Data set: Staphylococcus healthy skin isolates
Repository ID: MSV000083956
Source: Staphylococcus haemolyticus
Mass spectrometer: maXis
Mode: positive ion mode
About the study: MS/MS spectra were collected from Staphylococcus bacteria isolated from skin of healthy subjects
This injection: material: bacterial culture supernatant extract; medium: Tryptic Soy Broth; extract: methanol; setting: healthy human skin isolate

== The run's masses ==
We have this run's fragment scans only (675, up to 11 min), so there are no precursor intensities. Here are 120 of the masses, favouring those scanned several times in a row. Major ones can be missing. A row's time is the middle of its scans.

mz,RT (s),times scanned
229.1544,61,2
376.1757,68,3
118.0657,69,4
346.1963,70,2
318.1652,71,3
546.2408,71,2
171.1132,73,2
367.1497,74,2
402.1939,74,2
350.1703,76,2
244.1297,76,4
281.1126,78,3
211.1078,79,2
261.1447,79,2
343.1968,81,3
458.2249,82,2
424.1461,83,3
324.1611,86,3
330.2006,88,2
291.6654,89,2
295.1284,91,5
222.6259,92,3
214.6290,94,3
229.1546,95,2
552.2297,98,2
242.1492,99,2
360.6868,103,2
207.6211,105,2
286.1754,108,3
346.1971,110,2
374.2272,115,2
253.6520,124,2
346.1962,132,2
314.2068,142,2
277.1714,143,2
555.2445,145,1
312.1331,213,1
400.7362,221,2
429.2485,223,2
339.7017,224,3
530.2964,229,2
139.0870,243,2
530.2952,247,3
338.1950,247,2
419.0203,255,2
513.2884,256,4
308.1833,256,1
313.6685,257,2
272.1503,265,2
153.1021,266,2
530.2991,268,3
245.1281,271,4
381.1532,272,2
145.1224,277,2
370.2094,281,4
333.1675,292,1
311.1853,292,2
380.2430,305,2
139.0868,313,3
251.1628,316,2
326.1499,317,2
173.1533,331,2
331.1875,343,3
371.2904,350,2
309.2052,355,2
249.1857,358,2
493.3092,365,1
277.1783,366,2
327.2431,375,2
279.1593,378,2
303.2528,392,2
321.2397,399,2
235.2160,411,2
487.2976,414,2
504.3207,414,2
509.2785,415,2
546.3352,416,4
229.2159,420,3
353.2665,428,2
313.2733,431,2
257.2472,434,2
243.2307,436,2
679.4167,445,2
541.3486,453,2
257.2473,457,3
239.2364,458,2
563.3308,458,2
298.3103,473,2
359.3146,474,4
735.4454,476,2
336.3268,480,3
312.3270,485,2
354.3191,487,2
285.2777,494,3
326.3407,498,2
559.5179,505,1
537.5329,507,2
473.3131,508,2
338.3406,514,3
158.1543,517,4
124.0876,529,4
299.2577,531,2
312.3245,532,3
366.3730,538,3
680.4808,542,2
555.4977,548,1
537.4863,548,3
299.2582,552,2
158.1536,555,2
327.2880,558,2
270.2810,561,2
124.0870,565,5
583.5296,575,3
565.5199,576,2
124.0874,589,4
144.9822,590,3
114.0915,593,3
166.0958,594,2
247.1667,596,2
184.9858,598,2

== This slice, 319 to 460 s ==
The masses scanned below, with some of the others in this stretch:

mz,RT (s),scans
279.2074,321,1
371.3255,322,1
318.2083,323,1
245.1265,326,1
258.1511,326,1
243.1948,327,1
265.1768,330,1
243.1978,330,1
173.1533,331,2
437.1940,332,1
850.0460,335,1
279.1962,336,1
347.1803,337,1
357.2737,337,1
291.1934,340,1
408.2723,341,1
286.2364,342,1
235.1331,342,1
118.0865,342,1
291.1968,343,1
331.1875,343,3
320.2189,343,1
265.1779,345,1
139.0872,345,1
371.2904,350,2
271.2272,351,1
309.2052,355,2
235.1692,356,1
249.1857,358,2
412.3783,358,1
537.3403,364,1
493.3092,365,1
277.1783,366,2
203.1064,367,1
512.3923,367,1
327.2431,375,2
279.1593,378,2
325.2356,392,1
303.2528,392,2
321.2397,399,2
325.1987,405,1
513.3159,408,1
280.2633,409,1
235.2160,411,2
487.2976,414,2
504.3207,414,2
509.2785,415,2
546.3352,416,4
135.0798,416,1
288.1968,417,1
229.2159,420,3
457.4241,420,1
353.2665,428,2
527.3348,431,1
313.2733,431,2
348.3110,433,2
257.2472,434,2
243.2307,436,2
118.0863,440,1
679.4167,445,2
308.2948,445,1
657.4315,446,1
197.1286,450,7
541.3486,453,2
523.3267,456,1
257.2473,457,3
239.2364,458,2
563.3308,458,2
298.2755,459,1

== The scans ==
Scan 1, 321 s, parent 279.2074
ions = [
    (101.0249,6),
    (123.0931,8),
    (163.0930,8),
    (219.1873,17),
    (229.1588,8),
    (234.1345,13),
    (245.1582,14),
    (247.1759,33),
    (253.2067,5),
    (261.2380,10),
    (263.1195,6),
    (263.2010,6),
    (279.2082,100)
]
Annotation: Neutral losses: C2H4O2 to 219.1873. Small ions: 123.0931 C7H11N2+.

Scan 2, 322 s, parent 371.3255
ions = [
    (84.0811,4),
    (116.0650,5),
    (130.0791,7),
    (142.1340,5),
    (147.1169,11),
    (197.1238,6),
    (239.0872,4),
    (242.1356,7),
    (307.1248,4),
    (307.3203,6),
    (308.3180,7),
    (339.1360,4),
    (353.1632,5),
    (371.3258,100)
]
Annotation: Ion formula probably C21H43N2O3+. A better scan would help confirm this.

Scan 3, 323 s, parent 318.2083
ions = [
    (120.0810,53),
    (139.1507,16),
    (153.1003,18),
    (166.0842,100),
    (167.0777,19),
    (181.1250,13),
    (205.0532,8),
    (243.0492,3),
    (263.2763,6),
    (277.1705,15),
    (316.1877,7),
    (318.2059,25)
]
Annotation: The ion is C19H28NO3+. A better scan would help confirm this. (p = 0.93).
Assigned peaks:
- 120.0810 = C8H10N+
- 166.0842 = C9H12NO2+
- 318.2059 = C19H28NO3+ (precursor)

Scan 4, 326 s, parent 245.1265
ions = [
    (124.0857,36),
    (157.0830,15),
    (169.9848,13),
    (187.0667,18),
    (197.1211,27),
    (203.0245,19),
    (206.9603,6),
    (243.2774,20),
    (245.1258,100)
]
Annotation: Ion formula probably C14H17N2O2+. A better scan would help confirm this.

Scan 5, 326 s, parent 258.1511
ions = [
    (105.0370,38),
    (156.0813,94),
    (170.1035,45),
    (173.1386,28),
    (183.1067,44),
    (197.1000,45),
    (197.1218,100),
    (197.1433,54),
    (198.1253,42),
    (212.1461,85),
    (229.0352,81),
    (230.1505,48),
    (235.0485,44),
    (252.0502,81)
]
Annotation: Ion formula probably C16H20NO2+. A better scan would help confirm this.

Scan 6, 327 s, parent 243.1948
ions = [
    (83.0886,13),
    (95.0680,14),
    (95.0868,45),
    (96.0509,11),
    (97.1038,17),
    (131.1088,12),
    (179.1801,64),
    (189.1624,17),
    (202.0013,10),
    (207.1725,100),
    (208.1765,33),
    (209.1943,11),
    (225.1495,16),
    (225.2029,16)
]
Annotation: Ion formula probably C14H27O3+. (p = 0.76).
Possible structures for C14H26O3 [M+H]+ (probability):
- 5-hydroxy-14-methyl-oxacyclotetradecan-2-one, CC1CCCCCCCCC(O)CCC(=O)O1: 0.11
- 3-decyl-5-hydroxyoxolan-2-one, CCCCCCCCCCC1CC(O)OC1=O: 0.09
- 4-hydroxy-14-methyl-oxacyclotetradecan-2-one, CC1CCCCCCCCCC(O)CC(=O)O1: 0.08
- something else: 0.72
Assigned peaks:
- 95.0868 = C7H11+
- 179.1801 = C13H23+ (CH2O2 + H2O lost)
- 189.1624 = C14H21+ (3 H2O lost)
- 207.1725 = C14H23O+ (2 H2O lost)

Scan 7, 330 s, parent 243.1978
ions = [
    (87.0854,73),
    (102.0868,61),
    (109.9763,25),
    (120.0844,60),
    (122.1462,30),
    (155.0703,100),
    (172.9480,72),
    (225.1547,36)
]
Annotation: Ion formula probably C14H27O3+. A better scan would help confirm this. Some main peaks are unassigned, so the spectrum may be mixed.

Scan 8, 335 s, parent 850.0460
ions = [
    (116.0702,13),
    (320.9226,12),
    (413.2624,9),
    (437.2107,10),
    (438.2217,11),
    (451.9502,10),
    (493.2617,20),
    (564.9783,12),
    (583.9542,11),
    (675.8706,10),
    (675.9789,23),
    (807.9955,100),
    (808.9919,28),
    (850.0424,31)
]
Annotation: Neutral losses: C3H6 to 807.9955. Small ions: 116.0702 C5H10NO2+.

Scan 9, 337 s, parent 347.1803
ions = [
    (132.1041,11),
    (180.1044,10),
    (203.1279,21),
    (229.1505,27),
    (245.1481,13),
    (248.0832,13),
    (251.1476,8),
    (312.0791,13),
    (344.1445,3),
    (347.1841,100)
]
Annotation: Ion formula probably C18H28NaO5+. This ion alone may not settle the call.

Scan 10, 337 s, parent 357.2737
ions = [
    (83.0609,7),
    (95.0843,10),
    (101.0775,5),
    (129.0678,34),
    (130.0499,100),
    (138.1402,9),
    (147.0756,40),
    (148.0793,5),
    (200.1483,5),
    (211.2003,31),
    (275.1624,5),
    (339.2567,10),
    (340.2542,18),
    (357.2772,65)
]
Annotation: [M+H]+ of C19H36N2O4; a weak lead is Gln-C14:0, CCCCCCCCCCCCCC(=O)NC(CCC(N)=O)C(=O)O or something close to it. (p = 0.59).
Assigned peaks:
- 83.0609 = C4H7N2+
- 95.0843 = C7H11+
- 129.0678 = C10H9+
- 130.0499 = C5H8NO3+
- 147.0756 = C5H11N2O3+
- 357.2772 = C19H37N2O4+ (precursor)

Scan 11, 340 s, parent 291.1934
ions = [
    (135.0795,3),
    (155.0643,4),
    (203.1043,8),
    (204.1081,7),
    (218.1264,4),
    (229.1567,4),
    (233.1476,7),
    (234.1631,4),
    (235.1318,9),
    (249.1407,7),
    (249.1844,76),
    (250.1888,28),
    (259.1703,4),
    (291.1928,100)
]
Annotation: The ion is C18H27O3+. A better scan would help confirm this. (p = 0.93).
Possible structures for C18H26O3 [M+H]+ (probability):
- Octinoxate, CCCCC(CC)COC(=O)C=Cc1ccc(OC)cc1: 0.13
- something else: 0.87
Assigned peaks:
- 203.1043 = C13H15O2+ (C5H12O lost)
- 229.1567 = C16H21O+ (C2H6O2 lost)
- 235.1318 = C14H19O3+ (C4H8 lost)
- 249.1844 = C16H25O2+ (C2H2O lost)
- 259.1703 = C17H23O2+ (CH4O lost)
- 291.1928 = C18H27O3+ (precursor)

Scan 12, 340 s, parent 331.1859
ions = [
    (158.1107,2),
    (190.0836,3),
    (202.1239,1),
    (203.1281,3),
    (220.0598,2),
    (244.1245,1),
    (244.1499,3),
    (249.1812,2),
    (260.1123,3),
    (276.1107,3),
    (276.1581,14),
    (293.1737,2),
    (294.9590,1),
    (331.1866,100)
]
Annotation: Candidate ion formulas, none certain: C15H27N2O6+ 0.18.

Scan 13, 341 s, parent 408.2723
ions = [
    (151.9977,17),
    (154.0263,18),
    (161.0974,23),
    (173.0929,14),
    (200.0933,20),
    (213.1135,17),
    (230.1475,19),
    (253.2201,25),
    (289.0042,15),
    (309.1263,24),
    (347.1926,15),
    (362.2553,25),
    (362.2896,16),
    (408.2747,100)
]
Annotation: Ion formula probably C23H38NO5+. A better scan would help confirm this.

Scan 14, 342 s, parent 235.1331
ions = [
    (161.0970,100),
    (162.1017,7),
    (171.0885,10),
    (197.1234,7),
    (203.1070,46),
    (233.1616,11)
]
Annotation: Ion C14H19O3+, likely [M+H]+ of C14H18O3; structure open. (p = 0.84).
Assigned peaks:
- 161.0970 = C11H13O+ (C3H6O2 lost)
- 203.1070 = C13H15O2+ (CH4O lost)

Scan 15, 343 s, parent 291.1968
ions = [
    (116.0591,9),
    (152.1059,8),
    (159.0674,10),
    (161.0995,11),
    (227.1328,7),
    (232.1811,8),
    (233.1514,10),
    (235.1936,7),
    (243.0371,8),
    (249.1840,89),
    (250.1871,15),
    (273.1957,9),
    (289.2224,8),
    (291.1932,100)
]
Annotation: Ion formula probably C18H27O3+. (p = 0.80).
Possible structures for C18H26O3 [M+H]+ (probability):
- Octinoxate, CCCCC(CC)COC(=O)C=Cc1ccc(OC)cc1: 0.13
- COc1cc(C)c(OC(C)=O)c2c1C(C)CCC2C(C)C: 0.04
- something else: 0.83
Assigned peaks:
- 233.1514 = C15H21O2+ (C3H6O lost)
- 249.1840 = C16H25O2+ (C2H2O lost)
- 291.1932 = C18H27O3+ (precursor)

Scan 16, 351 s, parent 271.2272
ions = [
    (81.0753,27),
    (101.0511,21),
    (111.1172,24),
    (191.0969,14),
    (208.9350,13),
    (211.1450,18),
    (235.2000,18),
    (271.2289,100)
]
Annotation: Ion formula probably C16H31O3+. A better scan would help confirm this.

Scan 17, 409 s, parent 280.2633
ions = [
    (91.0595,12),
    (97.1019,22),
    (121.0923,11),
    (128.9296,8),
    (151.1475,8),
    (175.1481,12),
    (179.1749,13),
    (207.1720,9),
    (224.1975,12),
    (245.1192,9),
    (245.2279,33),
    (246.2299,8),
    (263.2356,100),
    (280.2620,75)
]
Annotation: The ion is C18H34NO+. (p = 0.90).
Assigned peaks:
- 97.1019 = C7H13+
- 151.1475 = C11H19+
- 207.1720 = C14H23O+ (C4H11N lost)
- 245.2279 = C18H29+ (H2O + NH3 lost)
- 263.2356 = C18H31O+ (NH3 lost)
- 280.2620 = C18H34NO+ (precursor)

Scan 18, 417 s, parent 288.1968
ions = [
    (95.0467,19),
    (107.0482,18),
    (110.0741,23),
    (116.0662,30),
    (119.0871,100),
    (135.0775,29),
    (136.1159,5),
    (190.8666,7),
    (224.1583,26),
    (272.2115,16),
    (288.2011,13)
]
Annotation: Ion C18H26NO2+, likely [M+NH4]+ of C18H22O2; structure open. (p = 0.92). Class: Benzene and substituted derivatives.
Possible structures for C18H22O2 [M+NH4]+ (probability):
- Dicumyl peroxide, CC(C)(OOC(C)(C)c1ccccc1)c1ccccc1: 0.10
- something else: 0.90
Assigned peaks:
- 107.0482 = C7H7O+
- 119.0871 = C9H11+

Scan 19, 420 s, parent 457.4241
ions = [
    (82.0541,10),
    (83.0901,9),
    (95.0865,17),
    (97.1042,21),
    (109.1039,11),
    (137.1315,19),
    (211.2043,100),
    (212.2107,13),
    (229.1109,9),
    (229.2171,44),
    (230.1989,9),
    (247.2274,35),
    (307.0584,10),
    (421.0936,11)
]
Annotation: The ion is C28H57O4+. (p = 0.94). Class: Fatty Acyls. This ion alone may not settle the call.
Assigned peaks:
- 95.0865 = C7H11+
- 137.1315 = C10H17+
- 211.2043 = C14H27O+
- 229.2171 = C14H29O2+
- 247.2274 = C14H31O3+

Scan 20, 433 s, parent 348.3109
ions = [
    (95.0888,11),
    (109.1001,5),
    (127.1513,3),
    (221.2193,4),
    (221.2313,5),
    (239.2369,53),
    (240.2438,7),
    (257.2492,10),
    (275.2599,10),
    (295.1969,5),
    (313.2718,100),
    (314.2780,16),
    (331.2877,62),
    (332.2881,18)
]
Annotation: Level 3: C19H38O4 | [M+NH4]+ | MG 16:0 or isomer.
Assigned peaks:
- 109.1001 = C8H13+
- 239.2369 = C16H31O+
- 257.2492 = C16H33O2+ (C3H9NO2 lost)
- 313.2718 = C19H37O3+ (H2O + NH3 lost)
- 331.2877 = C19H39O4+ (NH3 lost)

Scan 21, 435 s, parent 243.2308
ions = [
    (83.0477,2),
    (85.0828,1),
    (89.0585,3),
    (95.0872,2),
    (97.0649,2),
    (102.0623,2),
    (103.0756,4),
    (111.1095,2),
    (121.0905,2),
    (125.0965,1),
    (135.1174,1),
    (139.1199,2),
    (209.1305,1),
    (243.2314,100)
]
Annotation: Ion formula probably C15H31O2+.

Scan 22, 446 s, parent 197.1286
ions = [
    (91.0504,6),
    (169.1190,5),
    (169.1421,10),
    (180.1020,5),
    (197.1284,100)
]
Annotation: Ion formula probably C10H17N2O2+. A better scan would help confirm this.

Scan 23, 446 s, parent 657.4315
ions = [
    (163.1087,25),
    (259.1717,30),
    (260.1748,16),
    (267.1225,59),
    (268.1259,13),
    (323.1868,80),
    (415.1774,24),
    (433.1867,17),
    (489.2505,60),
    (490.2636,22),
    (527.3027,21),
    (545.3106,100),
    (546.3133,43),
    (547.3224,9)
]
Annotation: Tentatively CC(C)(C)c1cc(CCC(=O)OCC(CO)(CO)COC(=O)CCc2cc(C(C)(C)C)c(O)c(C(C)(C)C)c2)cc(C(C)(C)C)c1O (C39H60O8, [M+H]+). (p = 0.56).
Possible structures for C39H60O8 [M+H]+ (probability):
- CC(C)(C)c1cc(CCC(=O)OCC(CO)(CO)COC(=O)CCc2cc(C(C)(C)C)c(O)c(C(C)(C)C)c2)cc(C(C)(C)C)c1O: 0.56
- CC(C)(C)c1cc(CCC(=O)OCC(C)(COC(=O)CCc2cc(C(C)(C)C)c(O)c(C(C)(C)C)c2)C(O)O)cc(C(C)(C)C)c1O: 0.04
- something else: 0.40
Assigned peaks:
- 259.1717 = C17H23O2+
- 267.1225 = C14H19O5+
- 323.1868 = C18H27O5+
- 415.1774 = C23H27O7+
- 433.1867 = C23H29O8+
- 489.2505 = C27H37O8+
- 527.3027 = C31H43O7+
- 545.3106 = C31H45O8+
- 547.3224 = C31H47O8+

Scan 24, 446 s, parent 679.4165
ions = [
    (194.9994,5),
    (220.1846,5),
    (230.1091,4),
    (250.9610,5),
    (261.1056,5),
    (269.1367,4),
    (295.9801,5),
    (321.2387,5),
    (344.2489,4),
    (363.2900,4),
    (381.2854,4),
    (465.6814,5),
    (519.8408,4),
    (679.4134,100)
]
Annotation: Elutes with scan 23, and together they fit one molecule, C39H60O8, as [M+H]+ there and [M+Na]+ here. So this ion is probably C39H60NaO8+.

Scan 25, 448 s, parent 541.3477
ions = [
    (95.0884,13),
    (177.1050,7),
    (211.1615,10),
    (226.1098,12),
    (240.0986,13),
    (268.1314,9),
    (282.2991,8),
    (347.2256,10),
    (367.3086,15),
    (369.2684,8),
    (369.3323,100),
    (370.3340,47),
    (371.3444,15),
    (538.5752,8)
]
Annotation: A weak lead: LPG 20:0, C26H53O9P, [M+H]+. (p = 0.51).
Assigned peaks:
- 369.3323 = C23H45O3+

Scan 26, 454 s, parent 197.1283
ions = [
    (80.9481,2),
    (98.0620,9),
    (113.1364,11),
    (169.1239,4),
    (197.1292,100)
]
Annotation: Ion formula probably C10H17N2O2+. A better scan would help confirm this.

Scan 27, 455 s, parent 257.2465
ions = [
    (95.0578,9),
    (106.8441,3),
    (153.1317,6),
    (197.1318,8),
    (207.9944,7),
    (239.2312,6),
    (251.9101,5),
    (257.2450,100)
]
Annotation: The ion is C16H33O2+. A better scan would help confirm this.

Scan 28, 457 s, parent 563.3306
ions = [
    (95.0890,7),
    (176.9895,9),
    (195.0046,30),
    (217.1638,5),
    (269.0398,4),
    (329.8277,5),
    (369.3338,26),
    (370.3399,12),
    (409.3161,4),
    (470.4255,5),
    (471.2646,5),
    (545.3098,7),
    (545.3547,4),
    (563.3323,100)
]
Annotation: Appears at about the same time as scan 25, and the two masses fit one molecule, C26H53O9P, as [M+H]+ there and [M+Na]+ here. Probably LPG 20:0, C26H53O9P, as [M+Na]+. (p = 0.75).
Assigned peaks:
- 369.3338 = C23H45O3+
- 563.3323 = C26H53NaO9P+ (precursor)

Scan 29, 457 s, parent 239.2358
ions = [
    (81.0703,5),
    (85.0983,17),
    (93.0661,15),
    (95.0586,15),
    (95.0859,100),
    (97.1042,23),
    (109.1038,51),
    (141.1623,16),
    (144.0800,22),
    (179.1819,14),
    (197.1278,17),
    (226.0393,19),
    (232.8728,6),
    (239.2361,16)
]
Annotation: Ion formula probably C16H31O+. Some main peaks are unassigned, so the spectrum may be mixed.

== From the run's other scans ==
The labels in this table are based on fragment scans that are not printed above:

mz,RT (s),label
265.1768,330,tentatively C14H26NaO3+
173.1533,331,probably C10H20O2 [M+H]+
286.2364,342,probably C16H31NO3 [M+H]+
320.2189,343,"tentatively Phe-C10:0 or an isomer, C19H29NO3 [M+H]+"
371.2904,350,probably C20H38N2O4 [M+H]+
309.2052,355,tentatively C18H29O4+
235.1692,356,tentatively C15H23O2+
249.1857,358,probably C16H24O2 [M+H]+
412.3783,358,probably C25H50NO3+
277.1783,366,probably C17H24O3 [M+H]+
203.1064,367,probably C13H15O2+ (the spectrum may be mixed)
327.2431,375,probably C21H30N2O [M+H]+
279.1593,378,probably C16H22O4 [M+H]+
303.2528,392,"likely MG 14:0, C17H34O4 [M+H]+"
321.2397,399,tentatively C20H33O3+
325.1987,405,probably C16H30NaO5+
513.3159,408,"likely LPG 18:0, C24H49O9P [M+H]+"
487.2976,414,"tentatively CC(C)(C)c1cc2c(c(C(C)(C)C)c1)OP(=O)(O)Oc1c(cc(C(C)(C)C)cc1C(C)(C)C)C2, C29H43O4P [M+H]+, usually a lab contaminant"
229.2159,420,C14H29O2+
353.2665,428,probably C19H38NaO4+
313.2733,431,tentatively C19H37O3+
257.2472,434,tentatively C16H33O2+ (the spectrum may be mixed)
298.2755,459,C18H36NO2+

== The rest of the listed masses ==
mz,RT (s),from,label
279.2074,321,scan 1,unlabelled
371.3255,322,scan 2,tentatively C21H43N2O3+
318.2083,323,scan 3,probably C19H28NO3+
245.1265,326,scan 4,tentatively C14H17N2O2+
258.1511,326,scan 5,tentatively C16H20NO2+
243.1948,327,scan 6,tentatively C14H27O3+
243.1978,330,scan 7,tentatively C14H27O3+ (the spectrum may be mixed)
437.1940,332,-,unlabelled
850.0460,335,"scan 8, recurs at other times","unlabelled (perhaps background, or a peak's tail)"
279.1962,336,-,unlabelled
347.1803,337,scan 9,tentatively C18H28NaO5+
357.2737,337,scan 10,"tentatively Gln-C14:0 or an isomer, C19H36N2O4 [M+H]+"
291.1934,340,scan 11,probably C18H27O3+
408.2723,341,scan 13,tentatively C23H38NO5+
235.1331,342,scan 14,probably C14H18O3 [M+H]+
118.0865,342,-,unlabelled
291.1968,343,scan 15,tentatively C18H27O3+
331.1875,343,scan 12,unlabelled
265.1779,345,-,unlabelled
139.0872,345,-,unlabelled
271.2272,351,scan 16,tentatively C16H31O3+
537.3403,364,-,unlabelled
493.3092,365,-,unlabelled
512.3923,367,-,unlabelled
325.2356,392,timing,probably [M+Na]+ of the molecule that gives 303.2528 (likely MG 14:0)
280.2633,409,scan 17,C18H34NO+
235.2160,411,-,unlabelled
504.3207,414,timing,"probably [M+NH4]+ of the molecule that gives 487.2976 (C29H43O4P), usually a lab contaminant"
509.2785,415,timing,"probably [M+Na]+ of the molecule that gives 487.2976 (C29H43O4P), usually a lab contaminant"
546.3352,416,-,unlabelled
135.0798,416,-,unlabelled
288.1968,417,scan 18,probably C18H22O2 [M+NH4]+
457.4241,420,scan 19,probably C28H57O4+
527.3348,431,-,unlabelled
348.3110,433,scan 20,"tentatively MG 16:0 or an isomer, C19H38O4 [M+NH4]+"
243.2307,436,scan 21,tentatively C15H31O2+
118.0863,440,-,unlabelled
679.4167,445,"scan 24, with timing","probably [M+Na]+ of the molecule that gives 657.4315 (C39H60O8), usually a lab contaminant"
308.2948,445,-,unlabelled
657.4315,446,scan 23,"tentatively CC(C)(C)c1cc(CCC(=O)OCC(CO)(CO)COC(=O)CCc2cc(C(C)(C)C)c(O)c(C(C)(C)C)c2)cc(C(C)(C)C)c1O, C39H60O8 [M+H]+, usually a lab contaminant"
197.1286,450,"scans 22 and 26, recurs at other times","tentatively C10H17N2O2+ (perhaps background, or a peak's tail)"
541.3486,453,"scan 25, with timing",probably [M+H]+ of the molecule that gives 563.3308 (likely LPG 20:0)
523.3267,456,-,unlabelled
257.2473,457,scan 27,probably C16H33O2+
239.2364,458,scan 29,tentatively C16H31O+ (the spectrum may be mixed)
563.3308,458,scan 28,"likely LPG 20:0, C26H53O9P [M+Na]+"

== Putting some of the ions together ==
- At 392 s, 2 masses probably come from one molecule, likely MG 14:0 (C17H34O4): 303.2528 [M+H]+ and 325.2356 [M+Na]+.
- At 414 s, 3 masses probably come from one molecule, tentatively CC(C)(C)c1cc2c(c(C(C)(C)C)c1)OP(=O)(O)Oc1c(cc(C(C)(C)C)cc1C(C)(C)C)C2 (C29H43O4P), usually a lab contaminant: 487.2976 [M+H]+, 509.2785 [M+Na]+ and 504.3207 [M+NH4]+.
- At 446 s, 2 masses probably come from one molecule, tentatively CC(C)(C)c1cc(CCC(=O)OCC(CO)(CO)COC(=O)CCc2cc(C(C)(C)C)c(O)c(C(C)(C)C)c2)cc(C(C)(C)C)c1O (C39H60O8), usually a lab contaminant: 657.4315 [M+H]+ and 679.4167 [M+Na]+.
- At 458 s, 2 masses probably come from one molecule, likely LPG 20:0 (C26H53O9P): 563.3308 [M+Na]+ and 541.3486 [M+H]+.